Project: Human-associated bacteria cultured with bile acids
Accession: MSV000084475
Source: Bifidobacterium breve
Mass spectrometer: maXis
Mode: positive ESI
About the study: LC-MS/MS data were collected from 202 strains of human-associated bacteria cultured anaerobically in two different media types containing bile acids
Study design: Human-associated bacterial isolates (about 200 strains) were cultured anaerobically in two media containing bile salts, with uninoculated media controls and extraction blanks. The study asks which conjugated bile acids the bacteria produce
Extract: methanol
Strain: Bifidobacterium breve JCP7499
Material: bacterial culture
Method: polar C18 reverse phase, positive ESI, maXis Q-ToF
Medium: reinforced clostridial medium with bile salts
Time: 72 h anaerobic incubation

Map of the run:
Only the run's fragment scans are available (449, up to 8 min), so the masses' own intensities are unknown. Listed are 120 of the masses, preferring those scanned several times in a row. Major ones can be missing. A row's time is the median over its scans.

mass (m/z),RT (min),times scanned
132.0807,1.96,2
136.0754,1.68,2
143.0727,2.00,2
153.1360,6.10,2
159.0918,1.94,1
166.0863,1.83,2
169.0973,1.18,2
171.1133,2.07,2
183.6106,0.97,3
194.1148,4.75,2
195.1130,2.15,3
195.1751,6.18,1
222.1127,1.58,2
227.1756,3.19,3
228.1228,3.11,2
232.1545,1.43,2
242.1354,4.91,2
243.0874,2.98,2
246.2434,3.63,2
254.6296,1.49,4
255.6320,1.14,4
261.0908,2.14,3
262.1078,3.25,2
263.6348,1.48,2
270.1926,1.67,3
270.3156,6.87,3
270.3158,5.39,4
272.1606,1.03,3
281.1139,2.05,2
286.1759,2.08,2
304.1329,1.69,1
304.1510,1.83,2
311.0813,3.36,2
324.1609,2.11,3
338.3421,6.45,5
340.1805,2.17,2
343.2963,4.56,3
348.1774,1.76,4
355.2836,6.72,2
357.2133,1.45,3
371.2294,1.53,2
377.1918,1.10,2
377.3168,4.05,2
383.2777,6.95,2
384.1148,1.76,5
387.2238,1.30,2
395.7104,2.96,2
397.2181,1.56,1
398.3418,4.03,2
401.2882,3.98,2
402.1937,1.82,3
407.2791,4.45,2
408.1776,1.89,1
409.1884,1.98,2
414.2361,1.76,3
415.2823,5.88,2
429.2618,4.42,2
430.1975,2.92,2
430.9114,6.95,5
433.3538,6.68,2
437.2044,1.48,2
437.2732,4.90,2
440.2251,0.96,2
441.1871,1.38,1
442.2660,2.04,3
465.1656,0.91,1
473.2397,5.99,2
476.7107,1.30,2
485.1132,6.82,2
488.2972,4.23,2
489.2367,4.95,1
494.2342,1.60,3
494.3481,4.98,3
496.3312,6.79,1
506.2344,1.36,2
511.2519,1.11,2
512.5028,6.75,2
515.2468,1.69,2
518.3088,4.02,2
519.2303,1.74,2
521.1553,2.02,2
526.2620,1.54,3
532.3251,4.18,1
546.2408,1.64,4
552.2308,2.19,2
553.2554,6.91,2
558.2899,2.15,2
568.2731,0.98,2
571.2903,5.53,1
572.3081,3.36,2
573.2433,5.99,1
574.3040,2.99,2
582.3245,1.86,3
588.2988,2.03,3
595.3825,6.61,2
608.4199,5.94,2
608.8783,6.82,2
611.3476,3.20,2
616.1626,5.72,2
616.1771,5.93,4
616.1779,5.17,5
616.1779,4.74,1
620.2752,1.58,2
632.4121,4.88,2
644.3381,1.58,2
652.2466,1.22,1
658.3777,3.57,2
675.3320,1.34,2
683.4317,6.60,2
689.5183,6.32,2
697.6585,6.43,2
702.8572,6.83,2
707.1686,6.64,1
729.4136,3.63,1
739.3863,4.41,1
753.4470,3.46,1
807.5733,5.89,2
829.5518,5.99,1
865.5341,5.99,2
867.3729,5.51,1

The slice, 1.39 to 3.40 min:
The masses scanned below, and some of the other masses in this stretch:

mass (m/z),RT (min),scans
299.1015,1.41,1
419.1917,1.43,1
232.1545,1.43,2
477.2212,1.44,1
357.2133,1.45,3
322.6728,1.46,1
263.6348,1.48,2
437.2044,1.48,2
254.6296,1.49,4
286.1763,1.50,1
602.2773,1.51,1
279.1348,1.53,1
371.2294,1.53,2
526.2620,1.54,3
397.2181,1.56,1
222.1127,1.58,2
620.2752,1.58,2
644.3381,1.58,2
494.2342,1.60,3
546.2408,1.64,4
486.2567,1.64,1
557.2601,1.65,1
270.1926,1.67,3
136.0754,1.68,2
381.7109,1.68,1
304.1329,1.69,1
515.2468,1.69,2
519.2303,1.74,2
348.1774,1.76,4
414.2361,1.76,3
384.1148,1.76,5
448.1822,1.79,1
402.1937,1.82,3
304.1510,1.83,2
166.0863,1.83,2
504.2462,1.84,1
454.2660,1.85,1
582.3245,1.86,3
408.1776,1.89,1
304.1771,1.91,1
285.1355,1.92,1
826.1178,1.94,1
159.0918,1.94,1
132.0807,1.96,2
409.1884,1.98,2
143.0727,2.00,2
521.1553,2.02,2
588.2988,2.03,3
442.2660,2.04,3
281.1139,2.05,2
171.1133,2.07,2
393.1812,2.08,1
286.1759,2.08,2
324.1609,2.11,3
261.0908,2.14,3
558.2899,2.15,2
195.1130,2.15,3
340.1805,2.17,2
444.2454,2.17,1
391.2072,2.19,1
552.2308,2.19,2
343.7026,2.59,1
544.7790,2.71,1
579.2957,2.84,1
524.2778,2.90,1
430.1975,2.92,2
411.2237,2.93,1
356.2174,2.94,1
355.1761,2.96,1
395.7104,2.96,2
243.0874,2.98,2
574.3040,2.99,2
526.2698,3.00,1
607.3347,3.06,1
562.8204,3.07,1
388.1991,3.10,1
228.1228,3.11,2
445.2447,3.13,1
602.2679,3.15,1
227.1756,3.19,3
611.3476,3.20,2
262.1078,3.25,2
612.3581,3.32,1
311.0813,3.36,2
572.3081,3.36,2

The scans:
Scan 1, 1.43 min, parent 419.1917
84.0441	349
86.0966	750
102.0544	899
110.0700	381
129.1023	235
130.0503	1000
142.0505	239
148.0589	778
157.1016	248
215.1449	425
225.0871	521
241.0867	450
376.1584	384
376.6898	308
Ion formula probably C20H27N4O6+. This ion alone may not settle the call.
Fragment ions:
84.0441 C4H6NO+
86.0966 C5H12N+
102.0544 C4H8NO2+
129.1023 C6H13N2O+
130.0503 C5H8NO3+
142.0505 C6H8NO3+
157.1016 C12H13+
225.0871 C10H13N2O4+ (loss of C10H14N2O2)
241.0867 C15H13O3+ (loss of C5H14N4O3)

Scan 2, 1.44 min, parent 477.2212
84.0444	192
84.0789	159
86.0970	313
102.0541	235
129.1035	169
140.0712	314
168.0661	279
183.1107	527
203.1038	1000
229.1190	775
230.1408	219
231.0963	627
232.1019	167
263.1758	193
Reads as magnesium adduct ion (MgC15H39N3O10S+).

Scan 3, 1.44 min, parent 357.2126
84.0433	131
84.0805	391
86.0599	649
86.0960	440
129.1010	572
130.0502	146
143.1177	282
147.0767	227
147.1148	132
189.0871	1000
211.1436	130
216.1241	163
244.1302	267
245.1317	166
[M+H]+ of C16H28N4O5; a weak lead is Ile-Pro-Gln, CCC(C)C(N)C(=O)N1CCCC1C(=O)NC(CCC(N)=O)C(=O)O or something close to it. This scan alone may not settle the call.
Ranked candidates for C16H28N4O5 [M+H]+:
0.28 Ile-Pro-Gln, CCC(C)C(N)C(=O)N1CCCC1C(=O)NC(CCC(N)=O)C(=O)O
0.14 Leu-Pro-Gln, CC(C)CC(N)C(=O)N1CCCC1C(=O)NC(CCC(N)=O)C(=O)O
0.58 not listed
Fragment ions:
84.0805 C5H10N+
86.0599 C4H8NO+
86.0960 C5H12N+
130.0502 C5H8NO3+
143.1177 C7H15N2O+
147.0767 C5H11N2O3+
189.0871 C7H13N2O4+ (loss of C9H16N2O)
211.1436 C11H19N2O2+ (loss of C5H10N2O3)
216.1241 C10H18NO4+ (loss of C6H11N3O)
244.1302 C10H18N3O4+ (loss of C6H11NO)

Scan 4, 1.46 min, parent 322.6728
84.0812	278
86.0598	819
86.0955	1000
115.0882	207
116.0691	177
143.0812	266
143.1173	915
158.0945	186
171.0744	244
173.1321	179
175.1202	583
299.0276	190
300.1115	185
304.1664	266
Small ions: 86.0955 C5H12N+, 86.0598 C4H8NO+, 84.0812 C5H10N+. Commonly read as 86.0955 (leucine or isoleucine immonium), 84.0812 (lysine or pipecolate immonium), though other structures fit.

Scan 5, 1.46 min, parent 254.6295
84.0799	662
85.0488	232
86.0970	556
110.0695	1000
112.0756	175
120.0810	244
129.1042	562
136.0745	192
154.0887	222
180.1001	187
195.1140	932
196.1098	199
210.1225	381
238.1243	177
No confident match or formula.

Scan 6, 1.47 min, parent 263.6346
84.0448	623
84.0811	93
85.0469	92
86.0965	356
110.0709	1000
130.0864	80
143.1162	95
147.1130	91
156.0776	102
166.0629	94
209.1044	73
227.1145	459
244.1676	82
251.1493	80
No annotation.

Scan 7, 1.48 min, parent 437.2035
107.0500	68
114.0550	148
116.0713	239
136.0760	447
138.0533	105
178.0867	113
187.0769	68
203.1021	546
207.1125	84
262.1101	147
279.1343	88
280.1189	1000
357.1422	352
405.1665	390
C20H29N4O7+; most likely C20H28N4O7 as [M+H]+. No structure assigned.
Fragment ions:
107.0500 C7H7O+
114.0550 C5H8NO2+
116.0713 C5H10NO2+
136.0760 C8H10NO+
138.0533 C5H6N4O+•
178.0867 C10H12NO2+
203.1021 C8H15N2O4+
207.1125 C11H15N2O2+
262.1101 C17H14N2O+•
279.1343 C14H19N2O4+ (loss of C6H10N2O3)
280.1189 C14H18NO5+ (loss of C6H11N3O2)
357.1422 C14H21N4O7+ (loss of C6H8)

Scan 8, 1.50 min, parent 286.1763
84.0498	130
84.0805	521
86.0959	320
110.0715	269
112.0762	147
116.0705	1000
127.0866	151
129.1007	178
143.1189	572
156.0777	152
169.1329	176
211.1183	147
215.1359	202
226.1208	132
C13H24N3O4+; most likely C13H23N3O4 as [M+H]+. No structure assigned.
Ranked candidates for C13H23N3O4 [M+H]+:
0.14 CC(C)CC(N)C(=O)NCC(=O)N1CCCC1C(=O)O
0.13 Gly-Leu-Pro, CC(C)CC(NC(=O)CN)C(=O)N1CCCC1C(=O)O
0.07 Ile-Gly-Pro, CCC(C)C(N)C(=O)NCC(=O)N1CCCC1C(=O)O
0.06 Gly-Ile-Pro, CCC(C)C(NC(=O)CN)C(=O)N1CCCC1C(=O)O
0.03 CC(C)CC(NC(N)=O)C(=O)N1CCCCC1C(=O)O
0.57 not listed
Fragment ions:
84.0805 C5H10N+
86.0959 C5H12N+
110.0715 C5H8N3+ (loss of C8H16O4)
112.0762 C6H10NO+ (loss of C7H14N2O3)
116.0705 C5H10NO2+ (loss of C8H14N2O2)
127.0866 C6H11N2O+ (loss of C7H13NO3)
169.1329 C9H17N2O+ (loss of C4H7NO3)
226.1208 C12H18O4+•

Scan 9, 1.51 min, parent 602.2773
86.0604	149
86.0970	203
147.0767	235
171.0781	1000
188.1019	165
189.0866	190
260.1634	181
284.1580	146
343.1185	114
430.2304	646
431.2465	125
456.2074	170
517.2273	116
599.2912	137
C24H40N7O11+; most likely C24H39N7O11 as [M+H]+. No structure assigned. This scan alone may not settle the call.
Fragment ions:
86.0604 C4H8NO+
86.0970 C5H12N+
147.0767 C5H11N2O3+
171.0781 C10H9N3+•
189.0866 C7H13N2O4+
517.2273 C20H33N6O10+ (loss of C4H7NO)

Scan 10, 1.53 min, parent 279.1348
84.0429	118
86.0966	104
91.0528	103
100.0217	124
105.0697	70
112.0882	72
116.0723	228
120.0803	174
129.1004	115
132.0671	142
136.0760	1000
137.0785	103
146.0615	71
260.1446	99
C14H19N2O4+; most likely C14H18N2O4 as [M+H]+. No structure assigned. Likely class: Carboxylic acids and derivatives.
Fragment ions:
86.0966 C5H12N+ (loss of C9H7NO4)
105.0697 C8H9+ (loss of C6H10N2O4)
120.0803 C8H10N+ (loss of C6H9NO4)
136.0760 C8H10NO+ (loss of C6H9NO3)

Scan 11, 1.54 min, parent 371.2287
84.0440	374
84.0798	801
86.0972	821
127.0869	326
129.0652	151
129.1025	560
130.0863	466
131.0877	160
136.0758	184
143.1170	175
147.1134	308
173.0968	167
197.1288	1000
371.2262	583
Small ions: 136.0758 C8H10NO+, 129.1025 C6H13N2O+, 129.0652 C5H9N2O2+, 127.0869 C6H11N2O+, 86.0972 C5H12N+, 84.0798 C5H10N+, 84.0440 C4H6NO+. Commonly read as 136.0758 (tyrosine immonium), 86.0972 (leucine or isoleucine immonium), 84.0798 (lysine or pipecolate immonium), though other structures fit. Ranked ion formulas (unconfirmed): C17H31N4O5+, score 0.30. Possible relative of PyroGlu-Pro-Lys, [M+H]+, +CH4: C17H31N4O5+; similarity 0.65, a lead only.

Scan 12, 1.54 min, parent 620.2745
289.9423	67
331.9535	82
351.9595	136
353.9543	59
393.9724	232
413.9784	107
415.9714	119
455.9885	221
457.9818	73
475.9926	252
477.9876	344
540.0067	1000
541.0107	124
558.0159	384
The ion is C25H42N5O13+. This scan alone may not settle the call. Much of the strong signal is not assigned to this ion.

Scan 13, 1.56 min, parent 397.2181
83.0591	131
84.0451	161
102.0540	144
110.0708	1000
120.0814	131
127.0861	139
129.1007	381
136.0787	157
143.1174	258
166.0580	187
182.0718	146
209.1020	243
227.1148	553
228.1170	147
Ion formula probably C17H29N6O5+. This scan alone may not settle the call.
Fragment ions:
84.0451 C4H6NO+
102.0540 C4H8NO2+
110.0708 C5H8N3+
120.0814 C8H10N+
127.0861 C6H11N2O+
143.1174 C7H15N2O+
182.0718 C11H8N3+
209.1020 C9H13N4O2+ (loss of C8H16N2O3)
227.1148 C9H15N4O3+ (loss of C8H14N2O2)

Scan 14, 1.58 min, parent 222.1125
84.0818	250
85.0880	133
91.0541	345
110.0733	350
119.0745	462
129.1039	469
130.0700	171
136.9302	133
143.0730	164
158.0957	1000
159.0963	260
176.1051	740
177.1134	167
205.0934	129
C12H16NO3+; most likely C12H15NO3 as [M+H]+. No structure assigned.

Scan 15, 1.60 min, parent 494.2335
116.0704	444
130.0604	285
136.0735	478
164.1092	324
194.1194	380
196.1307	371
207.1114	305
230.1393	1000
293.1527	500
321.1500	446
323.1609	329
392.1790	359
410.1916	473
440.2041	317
Ion formula probably C20H36N3O11+. This scan alone may not settle the call.
Fragment ions:
116.0704 C5H10NO2+
130.0604 C4H8N3O2+
230.1393 C11H20NO4+
392.1790 C16H28N2O9+•
410.1916 C19H28N3O7+
440.2041 C20H30N3O8+ (loss of 3 H2O)

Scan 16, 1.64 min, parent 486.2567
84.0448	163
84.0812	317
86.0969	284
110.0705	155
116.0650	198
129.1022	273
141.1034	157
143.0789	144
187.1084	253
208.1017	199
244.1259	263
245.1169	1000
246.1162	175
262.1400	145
Ion formula probably C21H36N5O8+. This scan alone may not settle the call.
Fragment ions:
84.0448 C4H6NO+
84.0812 C5H10N+
86.0969 C5H12N+
110.0705 C5H8N3+
129.1022 C6H13N2O+
187.1084 C8H15N2O3+
244.1259 C5H18N5O6+
245.1169 C15H17O3+
246.1162 C17H14N2+•
262.1400 C10H20N3O5+

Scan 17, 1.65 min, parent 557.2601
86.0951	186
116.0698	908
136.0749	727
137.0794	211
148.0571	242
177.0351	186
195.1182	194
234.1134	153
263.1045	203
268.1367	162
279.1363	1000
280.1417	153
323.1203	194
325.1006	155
[2M+H]+ of C14H18N2O4; a weak lead is tyrosyl-proline, NC(Cc1ccc(O)cc1)C(=O)N1CCCC1C(=O)O or something close to it. This ion alone may not settle the call.
Fragment ions:
116.0698 C5H10NO2+
136.0749 C8H10NO+
234.1134 C13H16NO3+
263.1045 C16H13N3O+•
323.1203 C10H19N4O8+

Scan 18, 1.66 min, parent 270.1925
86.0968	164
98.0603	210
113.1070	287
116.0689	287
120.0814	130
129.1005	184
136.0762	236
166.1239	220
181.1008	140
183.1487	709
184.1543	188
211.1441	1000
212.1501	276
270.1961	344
Ion formula probably C12H24N5O2+. This scan alone may not settle the call.
Ranked candidates for C12H23N5O2 [M+H]+:
0.25 cyclo(L-Leu-Arg), CC(C)CC1NC(=O)C(CCCNC(=N)N)NC1=O
0.04 CCC(C)C1NC(=O)C(CCCNC(=N)N)NC1=O (in silico)
0.71 not listed
Fragment ions:
86.0968 C5H12N+ (loss of C7H12N4O2)
98.0603 C5H8NO+ (loss of C7H16N4O)
113.1070 C6H13N2+ (loss of C6H11N3O2)
120.0814 C8H10N+ (loss of C4H14N4O2)
136.0762 C8H10NO+ (loss of C4H14N4O)
183.1487 C10H19N2O+ (loss of C2H5N3O)
211.1441 C11H19N2O2+ (loss of CH5N3)

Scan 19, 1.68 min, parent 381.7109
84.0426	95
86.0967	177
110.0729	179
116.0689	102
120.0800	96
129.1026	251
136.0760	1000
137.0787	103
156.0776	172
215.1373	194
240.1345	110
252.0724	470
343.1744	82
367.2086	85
Small ions: 136.0760 C8H10NO+, 129.1026 C6H13N2O+, 120.0800 C8H10N+, 86.0967 C5H12N+. Commonly read as 136.0760 (tyrosine immonium), 86.0967 (leucine or isoleucine immonium), though other structures fit.

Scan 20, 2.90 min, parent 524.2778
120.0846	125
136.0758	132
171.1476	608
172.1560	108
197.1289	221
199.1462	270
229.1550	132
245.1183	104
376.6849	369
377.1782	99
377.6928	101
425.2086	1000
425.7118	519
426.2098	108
Small ions: 136.0758 C8H10NO+.

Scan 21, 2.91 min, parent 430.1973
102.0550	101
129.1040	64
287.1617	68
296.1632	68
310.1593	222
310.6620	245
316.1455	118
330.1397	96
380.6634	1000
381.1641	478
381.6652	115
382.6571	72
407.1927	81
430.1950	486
Small ions: 102.0550 C4H8NO2+.

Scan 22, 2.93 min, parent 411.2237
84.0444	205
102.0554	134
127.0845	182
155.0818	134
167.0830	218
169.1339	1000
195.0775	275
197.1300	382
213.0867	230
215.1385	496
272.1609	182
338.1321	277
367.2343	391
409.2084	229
Ion formula probably C19H31N4O6+. This scan alone may not settle the call.
Fragment ions:
84.0444 C4H6NO+
102.0554 C4H8NO2+
155.0818 C7H11N2O2+
169.1339 C9H17N2O+
195.0775 C9H11N2O3+
213.0867 C9H13N2O4+ (loss of C10H18N2O2)
215.1385 C10H19N2O3+ (loss of C9H12N2O3)
272.1609 C12H22N3O4+ (loss of C7H9NO2)
367.2343 C18H31N4O4+ (loss of CO2)

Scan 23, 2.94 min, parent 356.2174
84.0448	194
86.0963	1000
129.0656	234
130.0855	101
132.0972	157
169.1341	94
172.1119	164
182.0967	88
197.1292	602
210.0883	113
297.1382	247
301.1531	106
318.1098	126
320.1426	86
Ion formula probably C17H30N3O5+.
Fragment ions:
84.0448 C4H6NO+
86.0963 C5H12N+
129.0656 C5H9N2O2+
130.0855 C6H12NO2+
169.1341 C9H17N2O+ (loss of C8H13NO4)
172.1119 C12H14N+
182.0967 C13H12N+
197.1292 C10H17N2O2+ (loss of C7H13NO3)

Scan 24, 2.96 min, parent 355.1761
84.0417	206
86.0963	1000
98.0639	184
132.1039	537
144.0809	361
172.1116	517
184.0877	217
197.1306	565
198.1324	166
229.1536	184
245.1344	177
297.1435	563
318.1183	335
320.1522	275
Ion formula probably C19H23N4O3+. This scan alone may not settle the call.

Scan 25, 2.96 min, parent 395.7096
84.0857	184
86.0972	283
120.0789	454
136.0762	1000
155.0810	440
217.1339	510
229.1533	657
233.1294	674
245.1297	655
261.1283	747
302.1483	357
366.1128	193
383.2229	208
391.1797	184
Small ions: 136.0762 C8H10NO+, 86.0972 C5H12N+. Commonly read as 136.0762 (tyrosine immonium), 86.0972 (leucine or isoleucine immonium), though other structures fit.

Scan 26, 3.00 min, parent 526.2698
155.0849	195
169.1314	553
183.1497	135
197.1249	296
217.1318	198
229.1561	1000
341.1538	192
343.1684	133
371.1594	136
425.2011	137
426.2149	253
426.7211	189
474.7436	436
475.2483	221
Small ions: 155.0849 C12H11+.

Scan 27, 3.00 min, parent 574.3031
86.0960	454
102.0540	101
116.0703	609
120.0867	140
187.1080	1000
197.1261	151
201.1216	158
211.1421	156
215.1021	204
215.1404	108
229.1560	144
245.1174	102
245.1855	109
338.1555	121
Small ions: 116.0703 C5H10NO2+, 102.0540 C4H8NO2+, 86.0960 C5H12N+. Commonly read as 86.0960 (leucine or isoleucine immonium), though other structures fit.

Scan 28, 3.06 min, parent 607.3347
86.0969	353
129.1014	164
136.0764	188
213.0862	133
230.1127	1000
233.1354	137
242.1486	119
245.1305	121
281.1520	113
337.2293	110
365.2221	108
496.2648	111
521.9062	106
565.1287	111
Small ions: 136.0764 C8H10NO+, 86.0969 C5H12N+. Commonly read as 136.0764 (tyrosine immonium), 86.0969 (leucine or isoleucine immonium), though other structures fit.

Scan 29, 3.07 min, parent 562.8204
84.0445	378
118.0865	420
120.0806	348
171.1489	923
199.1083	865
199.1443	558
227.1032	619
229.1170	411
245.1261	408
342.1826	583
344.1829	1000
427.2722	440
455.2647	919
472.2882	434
Small ions: 120.0806 C8H10N+, 118.0865 C5H12NO2+, 84.0445 C4H6NO+. Commonly read as 120.0806 (phenylalanine immonium), 84.0445 (glutamate or glutamine fragment), though other structures fit.

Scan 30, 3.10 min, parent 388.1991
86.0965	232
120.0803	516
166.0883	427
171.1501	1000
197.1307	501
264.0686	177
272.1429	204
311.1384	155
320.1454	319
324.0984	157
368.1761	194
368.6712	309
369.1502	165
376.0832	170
Small ions: 171.1501 C9H19N2O+, 120.0803 C8H10N+, 86.0965 C5H12N+. Commonly read as 120.0803 (phenylalanine immonium), 86.0965 (leucine or isoleucine immonium), though other structures fit.

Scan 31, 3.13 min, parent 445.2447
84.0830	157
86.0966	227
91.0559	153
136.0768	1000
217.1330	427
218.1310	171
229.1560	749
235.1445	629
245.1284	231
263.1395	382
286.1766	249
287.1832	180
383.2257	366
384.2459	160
Small ions: 86.0966 C5H12N+. Commonly read as 86.0966 (leucine or isoleucine immonium), though other structures fit.

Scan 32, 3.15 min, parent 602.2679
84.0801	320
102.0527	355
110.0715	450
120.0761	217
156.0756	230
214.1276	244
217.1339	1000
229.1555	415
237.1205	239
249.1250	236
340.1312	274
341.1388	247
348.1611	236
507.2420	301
Ion formula probably C29H40N5O7S+. This scan alone may not settle the call.
Ranked candidates for C29H39N5O7S [M+H]+:
0.10 CSCCC(NC(=O)C1CCC(=O)N1)C(=O)N1CCCC1C(=O)NC(Cc1ccccc1)C(=O)N1CCCC1C(=O)O (in silico)
0.90 not listed
Fragment ions:
84.0801 C5H10N+
110.0715 C5H8N3+
120.0761 C3H10N3O2+
217.1339 C13H17N2O+
229.1555 C11H21N2O3+

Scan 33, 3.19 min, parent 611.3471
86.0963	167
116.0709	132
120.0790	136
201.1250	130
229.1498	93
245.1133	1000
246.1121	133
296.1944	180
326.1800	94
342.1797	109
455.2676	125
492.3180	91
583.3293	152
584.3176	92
Small ions: 116.0709 C5H10NO2+, 86.0963 C5H12N+. Commonly read as 86.0963 (leucine or isoleucine immonium), though other structures fit.

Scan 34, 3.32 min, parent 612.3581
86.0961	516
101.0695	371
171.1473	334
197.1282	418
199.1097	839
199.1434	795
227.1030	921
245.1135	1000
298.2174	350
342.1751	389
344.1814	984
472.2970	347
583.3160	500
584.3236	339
Small ions: 86.0961 C5H12N+.

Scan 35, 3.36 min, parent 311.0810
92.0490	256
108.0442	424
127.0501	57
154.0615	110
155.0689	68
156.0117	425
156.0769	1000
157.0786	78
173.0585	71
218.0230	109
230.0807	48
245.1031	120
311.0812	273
Likely Sulfadimethoxine, COc1cc(NS(=O)(=O)c2ccc(N)cc2)nc(OC)n1 (C12H14N4O4S, [M+H]+). Likely class: Benzene and substituted derivatives.
Ranked candidates for C12H14N4O4S [M+H]+:
0.79 Sulfadimethoxine, COc1cc(NS(=O)(=O)c2ccc(N)cc2)nc(OC)n1
0.09 sulphamoprine, COc1cc(OC)nc(NS(=O)(=O)c2ccc(N)cc2)n1
0.05 Sulfadoxine, COc1ncnc(NS(=O)(=O)c2ccc(N)cc2)c1OC
0.07 not listed
Fragment ions:
92.0490 C6H6N+ (*c1ccc(N)cc1)
108.0442 C6H6NO+
127.0501 C5H7N2O2+ (loss of C7H8N2O2S)
154.0615 C6H8N3O2+ (*Nc1cc(OC)nc(OC)n1)
156.0117 C6H6NO2S+ (*S(=O)(=O)c1ccc(N)cc1)
156.0769 C6H10N3O2+ (*Nc1cc(OC)nc(OC)n1)
218.0230 C6H8N3O4S+ (*S(=O)(=O)Nc1cc(OC)nc(OC)n1)
245.1031 C12H13N4O2+ (loss of H2O2S)
311.0812 C12H15N4O4S+ (precursor)

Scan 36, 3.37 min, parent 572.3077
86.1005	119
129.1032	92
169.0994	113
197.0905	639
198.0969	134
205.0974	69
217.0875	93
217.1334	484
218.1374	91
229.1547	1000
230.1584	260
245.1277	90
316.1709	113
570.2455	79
Ion formula probably C29H42N5O7+.
Fragment ions:
198.0969 C6H16NO6+
205.0974 C11H13N2O2+
217.1334 C13H17N2O+
229.1547 C11H21N2O3+
245.1277 C14H17N2O2+
316.1709 C22H22NO+

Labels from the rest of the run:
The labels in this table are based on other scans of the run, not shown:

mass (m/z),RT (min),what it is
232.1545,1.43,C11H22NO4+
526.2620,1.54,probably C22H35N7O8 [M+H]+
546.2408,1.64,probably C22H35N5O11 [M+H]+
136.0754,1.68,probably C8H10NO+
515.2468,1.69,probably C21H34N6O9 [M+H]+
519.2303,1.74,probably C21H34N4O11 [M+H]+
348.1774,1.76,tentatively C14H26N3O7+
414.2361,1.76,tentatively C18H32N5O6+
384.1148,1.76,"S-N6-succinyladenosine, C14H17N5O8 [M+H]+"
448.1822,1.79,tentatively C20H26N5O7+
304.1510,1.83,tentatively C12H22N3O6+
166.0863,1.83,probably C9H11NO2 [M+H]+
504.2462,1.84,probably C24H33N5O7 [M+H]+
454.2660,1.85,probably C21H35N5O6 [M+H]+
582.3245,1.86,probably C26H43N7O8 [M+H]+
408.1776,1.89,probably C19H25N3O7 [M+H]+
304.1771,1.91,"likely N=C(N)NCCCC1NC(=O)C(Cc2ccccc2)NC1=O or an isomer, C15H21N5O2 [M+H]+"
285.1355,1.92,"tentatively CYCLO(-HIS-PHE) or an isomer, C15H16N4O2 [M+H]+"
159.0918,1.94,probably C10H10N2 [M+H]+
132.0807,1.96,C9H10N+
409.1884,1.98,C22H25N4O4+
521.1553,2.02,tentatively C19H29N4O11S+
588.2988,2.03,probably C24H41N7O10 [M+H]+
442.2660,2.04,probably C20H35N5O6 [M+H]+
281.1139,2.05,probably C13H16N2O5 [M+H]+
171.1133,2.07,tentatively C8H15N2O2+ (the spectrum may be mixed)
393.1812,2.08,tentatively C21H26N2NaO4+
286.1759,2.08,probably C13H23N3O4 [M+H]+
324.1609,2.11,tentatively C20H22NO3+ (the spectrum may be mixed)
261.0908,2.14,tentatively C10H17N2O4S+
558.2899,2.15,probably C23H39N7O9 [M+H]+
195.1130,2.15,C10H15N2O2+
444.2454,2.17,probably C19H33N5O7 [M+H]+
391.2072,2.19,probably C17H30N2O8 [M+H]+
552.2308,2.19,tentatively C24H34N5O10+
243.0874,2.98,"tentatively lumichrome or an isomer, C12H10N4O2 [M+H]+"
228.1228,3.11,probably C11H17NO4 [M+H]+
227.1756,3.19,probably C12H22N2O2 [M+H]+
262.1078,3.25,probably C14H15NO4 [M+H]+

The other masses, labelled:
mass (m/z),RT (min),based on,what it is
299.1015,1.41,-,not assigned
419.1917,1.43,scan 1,tentatively C20H27N4O6+
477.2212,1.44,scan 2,probably a magnesium adduct ion
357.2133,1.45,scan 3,"tentatively Ile-Pro-Gln or an isomer, C16H28N4O5 [M+H]+"
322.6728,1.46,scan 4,not assigned
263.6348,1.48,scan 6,not assigned
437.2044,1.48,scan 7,probably C20H28N4O7 [M+H]+
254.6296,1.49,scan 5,not assigned
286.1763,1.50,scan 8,probably C13H23N3O4 [M+H]+
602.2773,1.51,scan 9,probably C24H39N7O11 [M+H]+
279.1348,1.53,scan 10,probably C14H18N2O4 [M+H]+
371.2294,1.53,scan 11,not assigned
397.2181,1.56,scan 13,tentatively C17H29N6O5+
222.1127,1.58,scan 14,probably C12H15NO3 [M+H]+
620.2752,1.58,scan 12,probably C25H42N5O13+ (the spectrum may be mixed)
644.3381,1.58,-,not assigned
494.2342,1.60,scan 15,tentatively C20H36N3O11+
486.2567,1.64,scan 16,tentatively C21H36N5O8+
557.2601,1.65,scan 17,"tentatively tyrosyl-proline or an isomer, C14H18N2O4 [2M+H]+"
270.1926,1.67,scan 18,tentatively C12H24N5O2+
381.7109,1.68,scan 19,not assigned
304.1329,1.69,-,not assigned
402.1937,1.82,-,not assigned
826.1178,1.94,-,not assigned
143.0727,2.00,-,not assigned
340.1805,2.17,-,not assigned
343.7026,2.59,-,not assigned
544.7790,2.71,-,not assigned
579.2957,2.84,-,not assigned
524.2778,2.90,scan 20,not assigned
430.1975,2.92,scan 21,not assigned
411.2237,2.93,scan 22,tentatively C19H31N4O6+
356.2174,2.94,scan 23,tentatively C17H30N3O5+
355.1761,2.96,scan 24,tentatively C19H23N4O3+
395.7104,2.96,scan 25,not assigned
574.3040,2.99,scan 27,not assigned
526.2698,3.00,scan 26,not assigned
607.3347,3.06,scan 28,not assigned
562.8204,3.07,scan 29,not assigned
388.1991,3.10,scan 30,not assigned
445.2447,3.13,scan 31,not assigned
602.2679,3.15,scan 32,tentatively C29H40N5O7S+
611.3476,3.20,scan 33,not assigned
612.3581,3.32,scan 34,not assigned
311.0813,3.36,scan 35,"likely Sulfadimethoxine, C12H14N4O4S [M+H]+, often an added standard"
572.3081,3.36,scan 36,tentatively C29H42N5O7+